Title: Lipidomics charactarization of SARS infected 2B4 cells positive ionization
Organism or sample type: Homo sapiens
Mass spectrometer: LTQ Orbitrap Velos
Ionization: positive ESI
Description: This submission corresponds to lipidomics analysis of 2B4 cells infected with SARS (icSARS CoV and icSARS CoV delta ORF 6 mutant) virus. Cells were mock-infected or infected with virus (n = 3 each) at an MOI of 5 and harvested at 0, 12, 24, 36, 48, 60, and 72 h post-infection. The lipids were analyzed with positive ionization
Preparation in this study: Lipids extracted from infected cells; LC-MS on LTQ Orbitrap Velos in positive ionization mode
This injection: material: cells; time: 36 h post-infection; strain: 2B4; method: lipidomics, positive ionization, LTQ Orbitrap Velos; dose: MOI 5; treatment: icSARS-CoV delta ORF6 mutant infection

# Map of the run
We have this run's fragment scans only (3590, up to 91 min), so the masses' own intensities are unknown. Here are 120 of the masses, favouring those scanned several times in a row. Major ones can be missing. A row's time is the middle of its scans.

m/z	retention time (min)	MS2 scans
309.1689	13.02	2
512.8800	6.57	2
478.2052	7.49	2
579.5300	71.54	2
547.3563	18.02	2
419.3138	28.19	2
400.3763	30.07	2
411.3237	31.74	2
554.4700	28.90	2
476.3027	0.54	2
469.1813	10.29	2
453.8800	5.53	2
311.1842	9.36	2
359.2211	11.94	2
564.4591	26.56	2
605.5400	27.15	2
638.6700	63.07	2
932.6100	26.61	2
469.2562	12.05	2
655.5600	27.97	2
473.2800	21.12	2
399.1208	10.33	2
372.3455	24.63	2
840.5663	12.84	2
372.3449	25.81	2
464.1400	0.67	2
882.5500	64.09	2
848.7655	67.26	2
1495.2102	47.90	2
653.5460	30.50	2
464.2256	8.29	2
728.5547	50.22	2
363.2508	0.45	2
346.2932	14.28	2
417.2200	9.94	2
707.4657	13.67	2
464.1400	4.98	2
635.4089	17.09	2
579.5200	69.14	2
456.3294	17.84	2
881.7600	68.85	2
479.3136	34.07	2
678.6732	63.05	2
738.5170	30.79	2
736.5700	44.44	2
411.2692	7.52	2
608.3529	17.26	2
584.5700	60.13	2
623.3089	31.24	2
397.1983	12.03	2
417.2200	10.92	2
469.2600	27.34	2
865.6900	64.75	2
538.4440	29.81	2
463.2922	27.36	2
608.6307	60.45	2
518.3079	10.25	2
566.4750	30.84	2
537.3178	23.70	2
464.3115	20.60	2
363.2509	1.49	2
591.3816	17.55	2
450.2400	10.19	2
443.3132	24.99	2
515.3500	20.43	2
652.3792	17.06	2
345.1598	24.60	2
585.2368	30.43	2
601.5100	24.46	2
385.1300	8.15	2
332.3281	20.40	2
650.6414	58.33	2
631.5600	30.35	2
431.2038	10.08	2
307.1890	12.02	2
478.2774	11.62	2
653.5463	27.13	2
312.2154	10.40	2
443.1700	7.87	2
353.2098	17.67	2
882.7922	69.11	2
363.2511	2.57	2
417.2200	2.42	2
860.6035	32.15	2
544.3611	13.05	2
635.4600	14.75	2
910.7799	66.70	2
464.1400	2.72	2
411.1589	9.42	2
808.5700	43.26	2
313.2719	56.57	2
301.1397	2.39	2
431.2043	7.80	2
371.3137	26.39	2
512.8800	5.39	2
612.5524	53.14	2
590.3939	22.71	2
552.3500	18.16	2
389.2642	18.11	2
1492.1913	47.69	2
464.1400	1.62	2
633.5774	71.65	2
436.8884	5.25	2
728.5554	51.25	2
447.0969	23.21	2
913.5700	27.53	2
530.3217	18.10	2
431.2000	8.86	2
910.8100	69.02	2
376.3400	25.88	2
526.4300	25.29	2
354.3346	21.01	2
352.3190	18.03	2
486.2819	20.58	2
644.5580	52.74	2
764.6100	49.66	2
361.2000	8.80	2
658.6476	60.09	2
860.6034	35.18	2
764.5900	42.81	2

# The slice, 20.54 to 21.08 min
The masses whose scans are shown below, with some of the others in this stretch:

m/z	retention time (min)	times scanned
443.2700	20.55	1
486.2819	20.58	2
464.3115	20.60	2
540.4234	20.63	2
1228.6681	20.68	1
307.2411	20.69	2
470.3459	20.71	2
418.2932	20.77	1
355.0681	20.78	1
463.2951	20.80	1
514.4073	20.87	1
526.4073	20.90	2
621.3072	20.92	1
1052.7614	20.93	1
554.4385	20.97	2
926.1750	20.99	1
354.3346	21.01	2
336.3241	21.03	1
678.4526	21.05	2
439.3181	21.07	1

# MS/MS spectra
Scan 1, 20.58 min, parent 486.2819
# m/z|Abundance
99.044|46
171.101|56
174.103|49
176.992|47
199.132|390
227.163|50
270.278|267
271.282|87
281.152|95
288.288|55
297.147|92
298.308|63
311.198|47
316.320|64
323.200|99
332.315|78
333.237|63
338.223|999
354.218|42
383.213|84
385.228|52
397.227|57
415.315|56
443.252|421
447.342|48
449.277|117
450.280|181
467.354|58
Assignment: Ion formula probably C28H40NO6+. This scan alone may not settle the call.
Peak assignments:
- 99.044: C5H7O2+
- 171.101: C9H15O3+
- 199.132: C11H19O3+
- 227.163: C13H23O3+
- 281.152: C19H21O2+
- 297.147: C19H21O3+
- 311.198: C21H27O2+
- 323.200: C22H27O2+
- 338.223: C23H30O2+•

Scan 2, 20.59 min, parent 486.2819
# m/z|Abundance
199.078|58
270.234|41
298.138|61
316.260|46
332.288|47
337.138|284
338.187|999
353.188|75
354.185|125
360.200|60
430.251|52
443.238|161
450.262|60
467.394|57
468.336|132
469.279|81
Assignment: Ion formula probably C28H40NO6+. This scan alone may not settle the call.
Peak assignments:
- 338.187: C22H26O3+•
- 353.188: C26H25O+
- 450.262: C28H36NO4+ (loss of 2 H2O)

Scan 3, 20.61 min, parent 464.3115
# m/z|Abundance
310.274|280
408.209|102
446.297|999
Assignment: The ion is C23H47NO6P+. This scan alone may not settle the call.

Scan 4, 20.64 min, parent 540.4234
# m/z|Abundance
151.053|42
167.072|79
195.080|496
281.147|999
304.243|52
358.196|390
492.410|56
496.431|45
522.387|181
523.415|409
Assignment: Ion formula probably C31H58NO6+. Much of the strong signal is not assigned to this ion.

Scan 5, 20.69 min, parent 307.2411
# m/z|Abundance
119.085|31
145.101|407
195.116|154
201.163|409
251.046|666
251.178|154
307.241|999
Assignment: Mass differences fit C4H8 to 251.178. Small ions: 145.101 C11H13+.

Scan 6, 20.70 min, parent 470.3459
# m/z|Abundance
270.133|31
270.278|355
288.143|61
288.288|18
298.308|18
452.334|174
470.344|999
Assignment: Ion formula probably C26H48NO6+. This scan alone may not settle the call.
Peak assignments:
- 270.133: C13H20NO5+
- 270.278: C17H36NO+
- 288.143: C13H22NO6+
- 288.288: C17H38NO2+
- 298.308: C19H40NO+
- 452.334: C26H46NO5+ (loss of H2O)
- 470.344: C26H48NO6+ precursor

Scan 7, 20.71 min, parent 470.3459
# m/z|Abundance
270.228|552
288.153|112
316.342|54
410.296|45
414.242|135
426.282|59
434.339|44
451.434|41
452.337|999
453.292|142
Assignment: Ion formula probably C26H48NO6+. This scan alone may not settle the call.

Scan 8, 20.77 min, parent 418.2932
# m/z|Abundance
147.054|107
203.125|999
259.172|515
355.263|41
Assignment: Ion formula probably C25H40NO4+. Much of the strong signal is not assigned to this ion.

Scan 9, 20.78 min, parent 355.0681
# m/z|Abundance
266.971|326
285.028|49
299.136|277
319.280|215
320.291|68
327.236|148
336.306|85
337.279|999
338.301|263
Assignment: Likely siloxane background ion. This scan alone may not settle the call.

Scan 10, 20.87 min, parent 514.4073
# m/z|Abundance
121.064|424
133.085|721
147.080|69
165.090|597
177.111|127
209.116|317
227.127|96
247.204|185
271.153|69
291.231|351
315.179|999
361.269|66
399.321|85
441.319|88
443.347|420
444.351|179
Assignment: C29H56NO6+; most likely C29H52O6 as [M+NH4]+. No structure assigned.
Peak assignments:
- 121.064: C8H9O+
- 147.080: C10H11O+
- 165.090: C10H13O2+
- 209.116: C12H17O3+
- 227.127: C12H19O4+
- 247.204: C17H27O+
- 271.153: C14H23O5+
- 315.179: C16H27O6+
- 441.319: C25H45O6+ (loss of C4H11N)

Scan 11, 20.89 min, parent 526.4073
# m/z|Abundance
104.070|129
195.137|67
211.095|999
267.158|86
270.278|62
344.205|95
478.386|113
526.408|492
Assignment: Level 4: C30H56NO6+.
Peak assignments:
- 195.137: C12H19O2+
- 211.095: C11H15O4+
- 267.158: C15H23O4+
- 270.278: C17H36NO+
- 344.205: C17H30NO6+
- 478.386: C29H52NO4+ (loss of CH4O2)
- 526.408: C30H56NO6+ precursor

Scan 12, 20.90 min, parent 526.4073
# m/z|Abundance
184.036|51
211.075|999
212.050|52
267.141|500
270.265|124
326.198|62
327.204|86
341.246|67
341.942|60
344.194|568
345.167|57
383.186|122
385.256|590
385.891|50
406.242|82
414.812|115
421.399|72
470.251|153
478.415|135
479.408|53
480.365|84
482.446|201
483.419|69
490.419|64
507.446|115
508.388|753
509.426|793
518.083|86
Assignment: Ion formula probably C30H56NO6+.

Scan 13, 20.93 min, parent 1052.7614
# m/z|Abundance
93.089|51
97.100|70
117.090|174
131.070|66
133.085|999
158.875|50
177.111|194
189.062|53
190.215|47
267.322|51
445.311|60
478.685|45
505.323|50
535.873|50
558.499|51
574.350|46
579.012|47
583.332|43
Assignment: C52H110NO19+; most likely C52H106O19 as [M+NH4]+. No structure assigned.
Candidates for C52H106O19 [M+NH4]+, with the chance of each:
- 0.45 CCCCCCCCCCCCCCCCOCCOCCOCCOCCOCCOCCOCCOCCOCCOCCOCCOCCOCCOCCOCCOCCOCCOCCO
- 0.55 not listed
Peak assignments:
- 97.100: C7H13+
- 117.090: C6H13O2+
- 131.070: C6H11O3+
- 133.085: C6H13O3+
- 177.111: C8H17O4+

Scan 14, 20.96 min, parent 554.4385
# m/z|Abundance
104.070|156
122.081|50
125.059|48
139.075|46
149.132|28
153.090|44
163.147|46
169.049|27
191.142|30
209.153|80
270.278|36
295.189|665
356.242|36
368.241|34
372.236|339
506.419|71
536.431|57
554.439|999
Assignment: The ion is C32H60NO6+.
Peak assignments:
- 104.070: C4H10NO2+
- 122.081: C4H12NO3+
- 125.059: C7H9O2+
- 139.075: C8H11O2+
- 149.132: C11H17+
- 153.090: C9H13O2+
- 163.147: C12H19+
- 169.049: C8H9O4+
- 191.142: C13H19O+
- 209.153: C13H21O2+
- 270.278: C17H36NO+
- 295.189: C17H27O4+
- 356.242: C19H34NO5+
- 368.241: C20H34NO5+
- 372.236: C19H34NO6+
- 506.419: C31H56NO4+ (loss of CH4O2)
- 536.431: C32H58NO5+ (loss of H2O)
- 554.439: C32H60NO6+ precursor

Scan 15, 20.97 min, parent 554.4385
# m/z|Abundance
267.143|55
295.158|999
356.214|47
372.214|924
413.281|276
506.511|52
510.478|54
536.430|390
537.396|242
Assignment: The ion is C32H60NO6+. This scan alone may not settle the call.

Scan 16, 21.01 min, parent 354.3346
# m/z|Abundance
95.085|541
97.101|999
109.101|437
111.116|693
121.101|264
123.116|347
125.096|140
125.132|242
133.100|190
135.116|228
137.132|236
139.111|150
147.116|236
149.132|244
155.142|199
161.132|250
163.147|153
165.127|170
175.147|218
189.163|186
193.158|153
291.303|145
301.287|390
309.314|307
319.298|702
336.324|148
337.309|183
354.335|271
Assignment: C22H44NO2+; most likely C22H43NO2 as [M+H]+. No structure assigned.
Peak assignments:
- 95.085: C7H11+
- 97.101: C7H13+
- 109.101: C8H13+
- 111.116: C8H15+
- 121.101: C9H13+
- 123.116: C9H15+
- 125.096: C8H13O+
- 125.132: C9H17+
- 133.100: C10H13+
- 135.116: C10H15+
- 137.132: C10H17+
- 139.111: C9H15O+
- 147.116: C11H15+
- 149.132: C11H17+
- 155.142: C10H19O+
- 161.132: C12H17+
- 163.147: C12H19+
- 165.127: C11H17O+
- 175.147: C13H19+
- 189.163: C14H21+
- 193.158: C13H21O+
- 291.303: C21H39+ (loss of CH5NO2)
- 301.287: C22H37+ (loss of 2 H2O + NH3)
- 309.314: C21H41O+ (loss of CH3NO)
- 319.298: C22H39O+ (loss of H2O + NH3)
- 336.324: C22H42NO+ (loss of H2O)
- 337.309: C22H41O2+ (loss of NH3)
- 354.335: C22H44NO2+ precursor

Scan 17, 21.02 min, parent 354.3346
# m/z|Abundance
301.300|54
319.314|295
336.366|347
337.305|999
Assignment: Ion formula probably C22H44NO2+. This scan alone may not settle the call.

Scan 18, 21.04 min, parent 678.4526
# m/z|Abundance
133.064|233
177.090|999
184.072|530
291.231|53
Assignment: Ranked ion formulas (unconfirmed): C38H64NO9+ 0.66. Top candidate: [M+H]+ of C38H63NO9. Assuming C38H64NO9+: peaks explained: 291.231 C19H31O2+, 177.090 C11H13O2+, 133.064 C9H9O+.

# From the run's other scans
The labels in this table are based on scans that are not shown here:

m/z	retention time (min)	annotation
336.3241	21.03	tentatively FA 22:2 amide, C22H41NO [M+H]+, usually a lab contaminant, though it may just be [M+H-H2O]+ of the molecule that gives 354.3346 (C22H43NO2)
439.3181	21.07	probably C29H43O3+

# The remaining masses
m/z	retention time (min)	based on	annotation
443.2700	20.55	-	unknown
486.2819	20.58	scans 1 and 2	tentatively C28H40NO6+
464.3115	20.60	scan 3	probably C23H47NO6P+
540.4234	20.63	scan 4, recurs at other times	tentatively C31H58NO6+ (the spectrum may be mixed) (perhaps background, or a peak's tail)
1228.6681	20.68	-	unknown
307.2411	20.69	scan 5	unknown
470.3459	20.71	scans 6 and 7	tentatively C26H48NO6+
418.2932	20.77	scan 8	tentatively C25H40NO4+ (the spectrum may be mixed)
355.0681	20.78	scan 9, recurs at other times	probably a siloxane background ion (perhaps background, or a peak's tail)
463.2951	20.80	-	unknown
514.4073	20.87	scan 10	probably C29H52O6 [M+NH4]+
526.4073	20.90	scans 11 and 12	C30H56NO6+
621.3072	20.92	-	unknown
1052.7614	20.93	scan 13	probably C52H106O19 [M+NH4]+
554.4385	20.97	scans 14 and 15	C32H60NO6+
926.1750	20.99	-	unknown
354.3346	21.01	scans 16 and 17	probably C22H43NO2 [M+H]+
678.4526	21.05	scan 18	unknown